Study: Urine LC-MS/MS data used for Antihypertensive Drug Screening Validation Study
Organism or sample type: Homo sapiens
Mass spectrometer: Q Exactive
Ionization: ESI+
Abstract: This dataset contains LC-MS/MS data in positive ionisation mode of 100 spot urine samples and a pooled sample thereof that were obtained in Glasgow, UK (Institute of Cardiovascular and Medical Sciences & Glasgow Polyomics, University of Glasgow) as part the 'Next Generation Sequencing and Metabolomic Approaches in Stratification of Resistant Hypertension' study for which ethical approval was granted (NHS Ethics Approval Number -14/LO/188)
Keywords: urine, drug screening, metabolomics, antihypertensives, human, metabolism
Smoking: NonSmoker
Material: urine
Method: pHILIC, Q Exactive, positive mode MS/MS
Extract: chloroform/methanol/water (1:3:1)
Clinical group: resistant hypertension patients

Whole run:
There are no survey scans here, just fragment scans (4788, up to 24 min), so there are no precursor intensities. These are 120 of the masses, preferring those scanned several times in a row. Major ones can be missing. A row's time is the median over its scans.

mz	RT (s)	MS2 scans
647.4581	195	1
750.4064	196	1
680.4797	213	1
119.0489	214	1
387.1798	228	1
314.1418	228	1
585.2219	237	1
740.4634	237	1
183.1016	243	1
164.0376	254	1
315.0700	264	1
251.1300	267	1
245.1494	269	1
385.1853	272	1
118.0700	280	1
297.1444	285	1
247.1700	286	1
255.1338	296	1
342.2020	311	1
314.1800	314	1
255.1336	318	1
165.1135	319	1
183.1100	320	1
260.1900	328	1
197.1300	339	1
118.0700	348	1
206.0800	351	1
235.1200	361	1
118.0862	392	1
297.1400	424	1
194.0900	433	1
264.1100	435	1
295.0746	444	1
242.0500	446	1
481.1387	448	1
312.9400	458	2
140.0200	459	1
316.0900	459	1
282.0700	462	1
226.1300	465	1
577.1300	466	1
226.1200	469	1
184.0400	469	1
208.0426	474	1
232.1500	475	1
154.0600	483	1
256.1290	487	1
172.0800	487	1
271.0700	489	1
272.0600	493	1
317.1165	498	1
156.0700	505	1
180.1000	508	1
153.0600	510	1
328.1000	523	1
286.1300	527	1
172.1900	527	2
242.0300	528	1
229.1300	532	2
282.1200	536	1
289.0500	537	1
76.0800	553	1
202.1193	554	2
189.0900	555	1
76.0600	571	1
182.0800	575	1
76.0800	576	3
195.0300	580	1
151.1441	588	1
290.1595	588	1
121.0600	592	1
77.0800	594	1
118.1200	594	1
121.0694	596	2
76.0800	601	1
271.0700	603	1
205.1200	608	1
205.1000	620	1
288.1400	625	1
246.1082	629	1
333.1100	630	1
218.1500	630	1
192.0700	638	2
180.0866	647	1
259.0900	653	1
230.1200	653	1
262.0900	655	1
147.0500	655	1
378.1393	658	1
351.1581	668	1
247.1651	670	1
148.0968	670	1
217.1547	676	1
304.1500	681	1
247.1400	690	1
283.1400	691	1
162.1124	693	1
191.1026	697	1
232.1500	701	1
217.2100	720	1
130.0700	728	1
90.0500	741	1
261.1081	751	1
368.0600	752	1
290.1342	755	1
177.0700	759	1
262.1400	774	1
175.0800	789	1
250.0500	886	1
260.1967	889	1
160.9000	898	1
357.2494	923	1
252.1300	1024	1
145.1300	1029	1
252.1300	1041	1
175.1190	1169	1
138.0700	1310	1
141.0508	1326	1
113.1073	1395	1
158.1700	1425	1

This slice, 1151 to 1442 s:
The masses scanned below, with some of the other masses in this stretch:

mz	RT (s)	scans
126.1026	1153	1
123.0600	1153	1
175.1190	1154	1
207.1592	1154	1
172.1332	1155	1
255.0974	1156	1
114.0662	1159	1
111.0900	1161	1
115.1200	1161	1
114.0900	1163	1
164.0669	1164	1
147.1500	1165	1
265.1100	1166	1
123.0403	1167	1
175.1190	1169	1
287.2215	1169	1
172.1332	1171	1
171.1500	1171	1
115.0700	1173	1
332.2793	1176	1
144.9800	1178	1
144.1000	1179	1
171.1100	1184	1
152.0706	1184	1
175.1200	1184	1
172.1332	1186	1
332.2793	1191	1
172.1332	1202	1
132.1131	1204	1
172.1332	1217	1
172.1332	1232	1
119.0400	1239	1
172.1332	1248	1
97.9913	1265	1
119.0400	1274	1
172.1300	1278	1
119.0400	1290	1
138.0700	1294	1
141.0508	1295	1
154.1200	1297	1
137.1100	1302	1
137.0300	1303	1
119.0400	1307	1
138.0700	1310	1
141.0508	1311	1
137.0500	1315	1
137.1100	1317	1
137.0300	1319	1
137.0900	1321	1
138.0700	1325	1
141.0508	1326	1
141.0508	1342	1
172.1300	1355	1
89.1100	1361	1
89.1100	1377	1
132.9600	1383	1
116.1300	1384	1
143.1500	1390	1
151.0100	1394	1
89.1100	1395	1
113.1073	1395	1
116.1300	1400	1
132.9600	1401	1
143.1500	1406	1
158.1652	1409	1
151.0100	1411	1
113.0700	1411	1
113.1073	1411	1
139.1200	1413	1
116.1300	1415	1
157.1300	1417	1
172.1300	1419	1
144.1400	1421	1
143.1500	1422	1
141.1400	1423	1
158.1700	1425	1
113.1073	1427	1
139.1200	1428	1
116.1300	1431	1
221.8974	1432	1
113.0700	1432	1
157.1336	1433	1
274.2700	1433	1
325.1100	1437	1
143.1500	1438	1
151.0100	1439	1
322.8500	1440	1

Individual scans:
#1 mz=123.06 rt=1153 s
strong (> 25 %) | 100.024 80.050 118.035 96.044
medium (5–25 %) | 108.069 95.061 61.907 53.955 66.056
No annotation.

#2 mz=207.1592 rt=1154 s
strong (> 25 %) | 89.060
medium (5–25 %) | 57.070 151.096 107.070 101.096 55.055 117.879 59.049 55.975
Small ions: 101.096 C6H13O+, 89.060 C4H9O2+, 59.049 C3H7O+, 57.070 C4H9+. Commonly read as 89.060 (polyethylene glycol unit), though other structures fit.

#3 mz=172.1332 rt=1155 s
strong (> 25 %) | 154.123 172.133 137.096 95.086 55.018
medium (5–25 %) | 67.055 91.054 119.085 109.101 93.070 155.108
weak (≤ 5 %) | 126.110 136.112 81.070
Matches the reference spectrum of gabapentin. Formula C9H17NO2, ion [M+H]+, structure NCC1(CC(=O)O)CCCCC1. Class: Organic acids and derivatives > Carboxylic acids and derivatives.
Peaks: 172.133 = C9H18NO2+ precursor; 155.108 = C9H15O2+ loss of NH3; 154.123 = C9H16NO+ loss of H2O; 137.096 = C9H13O+ loss of H2O + NH3; 136.112 = C9H14N+ loss of 2 H2O; 119.085 = C9H11+ loss of 2 H2O + NH3; 109.101 = C8H13+ loss of CH5NO2; 95.086 = C7H11+ loss of C2H7NO2; 93.070 = C7H9+; 91.054 = C7H7+; 81.070 = C6H9+ loss of C3H9NO2; 67.055 = C5H7+ loss of C4H11NO2; 55.018 = C3H3O+ loss of C6H15NO

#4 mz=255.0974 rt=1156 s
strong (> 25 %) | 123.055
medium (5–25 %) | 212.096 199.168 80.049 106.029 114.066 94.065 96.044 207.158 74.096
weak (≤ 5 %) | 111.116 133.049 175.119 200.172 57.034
Small ions: 96.044 C5H6NO+, 94.065 C6H8N+, 80.049 C5H6N+, 74.096 C4H12N+.

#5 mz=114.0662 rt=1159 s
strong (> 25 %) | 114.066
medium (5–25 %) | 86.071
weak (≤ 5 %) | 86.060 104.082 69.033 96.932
Small ions: 86.071 C3H8N3+, 86.060 C4H8NO+, 69.033 C4H5O+.

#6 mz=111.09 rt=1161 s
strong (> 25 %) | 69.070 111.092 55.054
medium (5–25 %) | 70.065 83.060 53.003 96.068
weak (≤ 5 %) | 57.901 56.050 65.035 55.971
Small ions: 83.060 C4H7N2+, 70.065 C4H8N+, 69.070 C5H9+, 55.054 C4H7+. Commonly read as 70.065 (proline immonium), though other structures fit.

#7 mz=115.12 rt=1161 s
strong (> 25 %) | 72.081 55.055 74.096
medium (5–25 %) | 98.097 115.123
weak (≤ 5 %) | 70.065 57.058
Unknown.

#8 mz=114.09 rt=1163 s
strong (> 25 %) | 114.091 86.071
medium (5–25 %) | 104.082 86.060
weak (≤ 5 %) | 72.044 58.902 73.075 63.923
Small ions: 86.071 C3H8N3+, 86.060 C4H8NO+, 72.044 C3H6NO+.

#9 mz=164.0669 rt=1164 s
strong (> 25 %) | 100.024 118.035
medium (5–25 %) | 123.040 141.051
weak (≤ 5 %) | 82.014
Probably not a sample metabolite as such: magnesium adduct ion, MgC6H10N3O+.

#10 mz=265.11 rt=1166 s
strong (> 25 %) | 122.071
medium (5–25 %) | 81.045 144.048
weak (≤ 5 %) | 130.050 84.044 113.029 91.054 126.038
Small ions: 122.071 C6H8N3+, 81.045 C4H5N2+.

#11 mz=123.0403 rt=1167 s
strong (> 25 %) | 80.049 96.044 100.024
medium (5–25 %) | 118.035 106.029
Unassigned.

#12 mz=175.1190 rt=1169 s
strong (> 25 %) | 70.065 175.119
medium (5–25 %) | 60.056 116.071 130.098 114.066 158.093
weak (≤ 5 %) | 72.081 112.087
Arginine, C6H14N4O2, [M+H]+, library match (level 2). SMILES N=C(N)NCCCC(N)C(=O)O. Compound class: Organic acids and derivatives / Carboxylic acids and derivatives.
Peaks: 175.119 = C6H15N4O2+ precursor; 158.093 = C6H12N3O2+ loss of NH3; 130.098 = C5H12N3O+ loss of CH3NO; 116.071 = C5H10NO2+ loss of CH5N3; 112.087 = C5H10N3+ loss of CH5NO2; 72.081 = C4H10N+ loss of C2H5N3O2; 70.065 = C4H8N+ loss of C2H7N3O2

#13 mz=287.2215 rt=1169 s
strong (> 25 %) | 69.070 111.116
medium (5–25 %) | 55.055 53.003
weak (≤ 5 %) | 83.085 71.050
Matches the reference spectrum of 2,2,4-Trimethyl-1,3-pentadienol diisobutyrate. Formula C16H30O4, ion [M+H]+, structure CC(C)C(=O)OCC(C)(C)C(OC(=O)C(C)C)C(C)C. (Carboxylic acids and derivatives).
Peaks: 111.116 = C8H15+ loss of C8H16O4; 83.085 = C6H11+; 71.050 = C4H7O+; 69.070 = C5H9+; 55.055 = C4H7+

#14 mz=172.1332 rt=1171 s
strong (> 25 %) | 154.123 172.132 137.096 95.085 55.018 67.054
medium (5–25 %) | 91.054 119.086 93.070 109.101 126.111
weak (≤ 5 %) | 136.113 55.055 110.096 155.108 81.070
[M+H]+, C9H17NO2, NCC1(CC(=O)O)CCCCC1, gabapentin [level 2]. (Organic acids and derivatives / Carboxylic acids and derivatives).
Peaks: 172.132 = C9H18NO2+ precursor; 155.108 = C9H15O2+ loss of NH3; 154.123 = C9H16NO+ loss of H2O; 137.096 = C9H13O+ loss of H2O + NH3; 119.086 = C9H11+ loss of 2 H2O + NH3; 110.096 = C7H12N+ loss of C2H6O2; 109.101 = C8H13+ loss of CH5NO2; 95.085 = C7H11+ loss of C2H7NO2; 93.070 = C7H9+; 91.054 = C7H7+; 81.070 = C6H9+ loss of C3H9NO2; 67.054 = C5H7+ loss of C4H11NO2; 55.018 = C3H3O+ loss of C6H15NO

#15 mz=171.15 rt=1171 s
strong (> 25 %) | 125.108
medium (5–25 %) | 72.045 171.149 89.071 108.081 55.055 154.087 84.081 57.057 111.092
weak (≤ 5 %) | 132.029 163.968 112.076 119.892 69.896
Small ions: 125.108 C7H13N2+, 111.092 C6H11N2+, 89.071 C3H9N2O+, 84.081 C5H10N+, 72.045 C3H6NO+, 55.055 C4H7+.

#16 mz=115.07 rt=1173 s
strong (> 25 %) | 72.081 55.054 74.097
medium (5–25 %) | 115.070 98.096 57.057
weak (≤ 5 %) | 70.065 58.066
Unassigned.

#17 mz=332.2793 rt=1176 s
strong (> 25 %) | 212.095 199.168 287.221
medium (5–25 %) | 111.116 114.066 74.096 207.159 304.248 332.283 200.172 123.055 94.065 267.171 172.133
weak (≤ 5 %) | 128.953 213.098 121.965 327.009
Small ions: 172.133 C9H18NO2+, 94.065 C6H8N+, 74.096 C4H12N+.

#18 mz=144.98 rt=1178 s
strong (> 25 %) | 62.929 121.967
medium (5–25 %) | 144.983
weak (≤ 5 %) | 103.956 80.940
Reads as inorganic or metal-containing ion.

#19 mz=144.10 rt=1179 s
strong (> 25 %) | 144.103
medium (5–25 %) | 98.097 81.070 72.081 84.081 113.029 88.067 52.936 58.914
Small ions: 81.070 C6H9+, 72.081 C4H10N+.

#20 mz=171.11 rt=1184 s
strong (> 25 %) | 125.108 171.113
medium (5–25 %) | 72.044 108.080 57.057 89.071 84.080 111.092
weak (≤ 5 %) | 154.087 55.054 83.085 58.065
Small ions: 89.071 C3H9N2O+.

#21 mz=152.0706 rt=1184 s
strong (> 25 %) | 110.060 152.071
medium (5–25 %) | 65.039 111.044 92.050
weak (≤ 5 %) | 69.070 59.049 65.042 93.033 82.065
[M+H]+, C8H9NO2, c1cc(O)ccc1NC(C)=O, Acetaminophen [level 2] Alternative with the same formula: 2-Acetamidophenol (CC(=O)Nc1ccccc1O). Class: Benzenoids / Phenols.
Peaks: 152.071 = C8H10NO2+ precursor; 111.044 = C6H7O2+ loss of C2H3N; 110.060 = C6H8NO+ loss of C2H2O; 93.033 = C6H5O+ loss of C2H5NO; 92.050 = C6H6N+ loss of C2H4O2; 82.065 = C5H8N+ loss of C3H2O2; 65.039 = C5H5+ loss of C3H5NO2

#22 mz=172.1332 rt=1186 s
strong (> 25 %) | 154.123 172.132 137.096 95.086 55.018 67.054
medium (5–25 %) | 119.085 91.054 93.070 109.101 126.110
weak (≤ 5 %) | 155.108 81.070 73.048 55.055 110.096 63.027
Level 2: gabapentin | C9H17NO2 | [M+H]+ | NCC1(CC(=O)O)CCCCC1. Belongs to Carboxylic acids and derivatives.
Peaks: 172.132 = C9H18NO2+ precursor; 155.108 = C9H15O2+ loss of NH3; 154.123 = C9H16NO+ loss of H2O; 137.096 = C9H13O+ loss of H2O + NH3; 119.085 = C9H11+ loss of 2 H2O + NH3; 110.096 = C7H12N+ loss of C2H6O2; 109.101 = C8H13+ loss of CH5NO2; 95.086 = C7H11+ loss of C2H7NO2; 93.070 = C7H9+; 91.054 = C7H7+; 81.070 = C6H9+ loss of C3H9NO2; 67.054 = C5H7+ loss of C4H11NO2; 55.018 = C3H3O+ loss of C6H15NO

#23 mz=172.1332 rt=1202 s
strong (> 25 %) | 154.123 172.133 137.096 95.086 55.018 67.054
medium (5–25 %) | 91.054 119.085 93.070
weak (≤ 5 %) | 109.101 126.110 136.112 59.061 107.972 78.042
[M+H]+ of gabapentin (C9H17NO2); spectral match. NCC1(CC(=O)O)CCCCC1. (Carboxylic acids and derivatives).
Peaks: 172.133 = C9H18NO2+ precursor; 154.123 = C9H16NO+ loss of H2O; 137.096 = C9H13O+ loss of H2O + NH3; 136.112 = C9H14N+ loss of 2 H2O; 119.085 = C9H11+ loss of 2 H2O + NH3; 109.101 = C8H13+ loss of CH5NO2; 95.086 = C7H11+ loss of C2H7NO2; 93.070 = C7H9+; 91.054 = C7H7+; 67.054 = C5H7+ loss of C4H11NO2; 55.018 = C3H3O+ loss of C6H15NO

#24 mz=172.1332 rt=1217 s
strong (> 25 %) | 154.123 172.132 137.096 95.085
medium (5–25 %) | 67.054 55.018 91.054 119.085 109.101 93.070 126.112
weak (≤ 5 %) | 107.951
[M+H]+, C9H17NO2, NCC1(CC(=O)O)CCCCC1, gabapentin [level 2]. Belongs to Organic acids and derivatives > Carboxylic acids and derivatives.
Peaks: 172.132 = C9H18NO2+ precursor; 154.123 = C9H16NO+ loss of H2O; 137.096 = C9H13O+ loss of H2O + NH3; 119.085 = C9H11+ loss of 2 H2O + NH3; 109.101 = C8H13+ loss of CH5NO2; 95.085 = C7H11+ loss of C2H7NO2; 93.070 = C7H9+; 91.054 = C7H7+; 67.054 = C5H7+ loss of C4H11NO2; 55.018 = C3H3O+ loss of C6H15NO

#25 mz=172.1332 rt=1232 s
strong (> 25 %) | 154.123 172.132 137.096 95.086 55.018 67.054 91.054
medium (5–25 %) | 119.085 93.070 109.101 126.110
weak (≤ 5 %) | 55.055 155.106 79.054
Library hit: gabapentin; C9H17NO2; [M+H]+; NCC1(CC(=O)O)CCCCC1. Class: Carboxylic acids and derivatives.
Peaks: 172.132 = C9H18NO2+ precursor; 155.106 = C9H15O2+ loss of NH3; 154.123 = C9H16NO+ loss of H2O; 137.096 = C9H13O+ loss of H2O + NH3; 119.085 = C9H11+ loss of 2 H2O + NH3; 109.101 = C8H13+ loss of CH5NO2; 95.086 = C7H11+ loss of C2H7NO2; 93.070 = C7H9+; 91.054 = C7H7+; 79.054 = C6H7+; 67.054 = C5H7+ loss of C4H11NO2; 55.018 = C3H3O+ loss of C6H15NO

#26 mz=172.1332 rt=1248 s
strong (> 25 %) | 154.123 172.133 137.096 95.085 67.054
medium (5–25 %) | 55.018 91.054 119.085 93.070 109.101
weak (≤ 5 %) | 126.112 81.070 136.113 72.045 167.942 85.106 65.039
Neutral formula C9H17NO2 ([M+H]+); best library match gabapentin, SMILES NCC1(CC(=O)O)CCCCC1. Compound class: Carboxylic acids and derivatives.
Peaks: 172.133 = C9H18NO2+ precursor; 154.123 = C9H16NO+ loss of H2O; 137.096 = C9H13O+ loss of H2O + NH3; 136.113 = C9H14N+ loss of 2 H2O; 119.085 = C9H11+ loss of 2 H2O + NH3; 109.101 = C8H13+ loss of CH5NO2; 95.085 = C7H11+ loss of C2H7NO2; 93.070 = C7H9+; 91.054 = C7H7+; 81.070 = C6H9+ loss of C3H9NO2; 67.054 = C5H7+ loss of C4H11NO2; 55.018 = C3H3O+ loss of C6H15NO

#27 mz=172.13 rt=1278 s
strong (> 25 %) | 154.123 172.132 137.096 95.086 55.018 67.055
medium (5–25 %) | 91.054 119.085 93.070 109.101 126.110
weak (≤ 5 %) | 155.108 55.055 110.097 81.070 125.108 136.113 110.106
Unassigned.

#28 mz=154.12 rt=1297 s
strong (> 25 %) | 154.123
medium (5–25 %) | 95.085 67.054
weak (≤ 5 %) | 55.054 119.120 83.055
Not annotated.

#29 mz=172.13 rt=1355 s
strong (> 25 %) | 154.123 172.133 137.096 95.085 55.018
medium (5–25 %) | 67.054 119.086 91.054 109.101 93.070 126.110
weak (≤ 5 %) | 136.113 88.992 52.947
No annotation.

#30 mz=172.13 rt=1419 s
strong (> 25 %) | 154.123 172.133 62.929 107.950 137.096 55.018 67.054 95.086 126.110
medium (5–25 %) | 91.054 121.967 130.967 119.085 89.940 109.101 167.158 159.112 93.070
Unknown.

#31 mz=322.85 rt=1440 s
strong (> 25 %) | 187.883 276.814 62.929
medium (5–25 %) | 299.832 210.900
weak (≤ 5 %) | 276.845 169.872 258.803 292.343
Reads as inorganic or metal-containing ion.

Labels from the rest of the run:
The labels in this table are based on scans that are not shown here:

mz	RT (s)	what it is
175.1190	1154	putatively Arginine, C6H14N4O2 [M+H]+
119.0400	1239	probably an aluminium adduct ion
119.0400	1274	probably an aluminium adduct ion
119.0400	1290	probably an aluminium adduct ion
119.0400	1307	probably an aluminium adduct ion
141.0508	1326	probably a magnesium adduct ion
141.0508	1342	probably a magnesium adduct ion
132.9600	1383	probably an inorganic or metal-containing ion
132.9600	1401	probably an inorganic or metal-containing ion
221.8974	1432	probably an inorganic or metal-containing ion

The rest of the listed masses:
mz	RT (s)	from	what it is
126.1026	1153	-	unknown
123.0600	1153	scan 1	unknown
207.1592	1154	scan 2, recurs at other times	unknown (perhaps background, or a peak's tail)
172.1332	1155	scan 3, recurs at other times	putatively gabapentin, C9H17NO2 [M+H]+ (perhaps background, or a peak's tail)
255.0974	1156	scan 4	unknown
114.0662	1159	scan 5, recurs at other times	unknown (perhaps background, or a peak's tail)
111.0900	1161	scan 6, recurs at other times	unknown (perhaps background, or a peak's tail)
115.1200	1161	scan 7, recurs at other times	unknown (perhaps background, or a peak's tail)
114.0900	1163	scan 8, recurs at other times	unknown (perhaps background, or a peak's tail)
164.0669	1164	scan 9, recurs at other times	probably a magnesium adduct ion (perhaps background, or a peak's tail)
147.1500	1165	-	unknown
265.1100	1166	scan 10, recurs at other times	unknown (perhaps background, or a peak's tail)
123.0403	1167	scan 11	unknown
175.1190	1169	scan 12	putatively Arginine, C6H14N4O2 [M+H]+
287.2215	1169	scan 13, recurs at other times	putatively 2,2,4-Trimethyl-1,3-pentadienol diisobutyrate, C16H30O4 [M+H]+, usually a lab contaminant (perhaps background, or a peak's tail)
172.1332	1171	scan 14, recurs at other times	putatively gabapentin, C9H17NO2 [M+H]+ (perhaps background, or a peak's tail)
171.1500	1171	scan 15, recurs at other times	unknown (perhaps background, or a peak's tail)
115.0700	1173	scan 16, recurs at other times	unknown (perhaps background, or a peak's tail)
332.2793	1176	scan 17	unknown
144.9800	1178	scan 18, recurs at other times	probably an inorganic or metal-containing ion (perhaps background, or a peak's tail)
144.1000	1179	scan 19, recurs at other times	unknown (perhaps background, or a peak's tail)
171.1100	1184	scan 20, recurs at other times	unknown (perhaps background, or a peak's tail)
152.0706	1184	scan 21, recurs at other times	putatively Acetaminophen or an isomer, C8H9NO2 [M+H]+ (perhaps background, or a peak's tail)
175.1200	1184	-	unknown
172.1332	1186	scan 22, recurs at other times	putatively gabapentin, C9H17NO2 [M+H]+ (perhaps background, or a peak's tail)
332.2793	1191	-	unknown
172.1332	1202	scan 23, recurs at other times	putatively gabapentin, C9H17NO2 [M+H]+ (perhaps background, or a peak's tail)
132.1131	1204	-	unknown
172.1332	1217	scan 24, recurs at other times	putatively gabapentin, C9H17NO2 [M+H]+ (perhaps background, or a peak's tail)
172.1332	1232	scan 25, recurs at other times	putatively gabapentin, C9H17NO2 [M+H]+ (perhaps background, or a peak's tail)
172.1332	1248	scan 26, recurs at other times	putatively gabapentin, C9H17NO2 [M+H]+ (perhaps background, or a peak's tail)
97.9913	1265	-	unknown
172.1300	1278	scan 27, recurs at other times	unknown (perhaps background, or a peak's tail)
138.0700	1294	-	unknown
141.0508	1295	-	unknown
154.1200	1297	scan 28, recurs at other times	unknown (perhaps background, or a peak's tail)
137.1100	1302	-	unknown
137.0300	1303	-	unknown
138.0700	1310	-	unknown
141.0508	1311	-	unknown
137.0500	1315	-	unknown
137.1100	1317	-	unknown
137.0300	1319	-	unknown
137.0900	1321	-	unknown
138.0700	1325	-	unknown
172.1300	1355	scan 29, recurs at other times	unknown (perhaps background, or a peak's tail)
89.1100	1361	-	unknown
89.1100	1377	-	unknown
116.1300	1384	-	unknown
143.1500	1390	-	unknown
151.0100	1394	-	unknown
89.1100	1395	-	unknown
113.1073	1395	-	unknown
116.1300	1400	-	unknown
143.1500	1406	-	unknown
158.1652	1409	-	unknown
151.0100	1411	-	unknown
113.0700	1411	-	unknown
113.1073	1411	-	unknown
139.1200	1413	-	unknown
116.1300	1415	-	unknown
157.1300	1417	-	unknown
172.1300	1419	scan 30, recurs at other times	unknown (perhaps background, or a peak's tail)
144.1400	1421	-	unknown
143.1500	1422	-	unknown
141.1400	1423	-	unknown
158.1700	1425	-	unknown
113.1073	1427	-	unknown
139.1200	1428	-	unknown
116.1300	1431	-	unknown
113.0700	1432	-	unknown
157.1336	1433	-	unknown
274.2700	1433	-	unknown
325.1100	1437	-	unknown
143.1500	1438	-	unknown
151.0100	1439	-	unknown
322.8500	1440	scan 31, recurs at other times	probably an inorganic or metal-containing ion (perhaps background, or a peak's tail)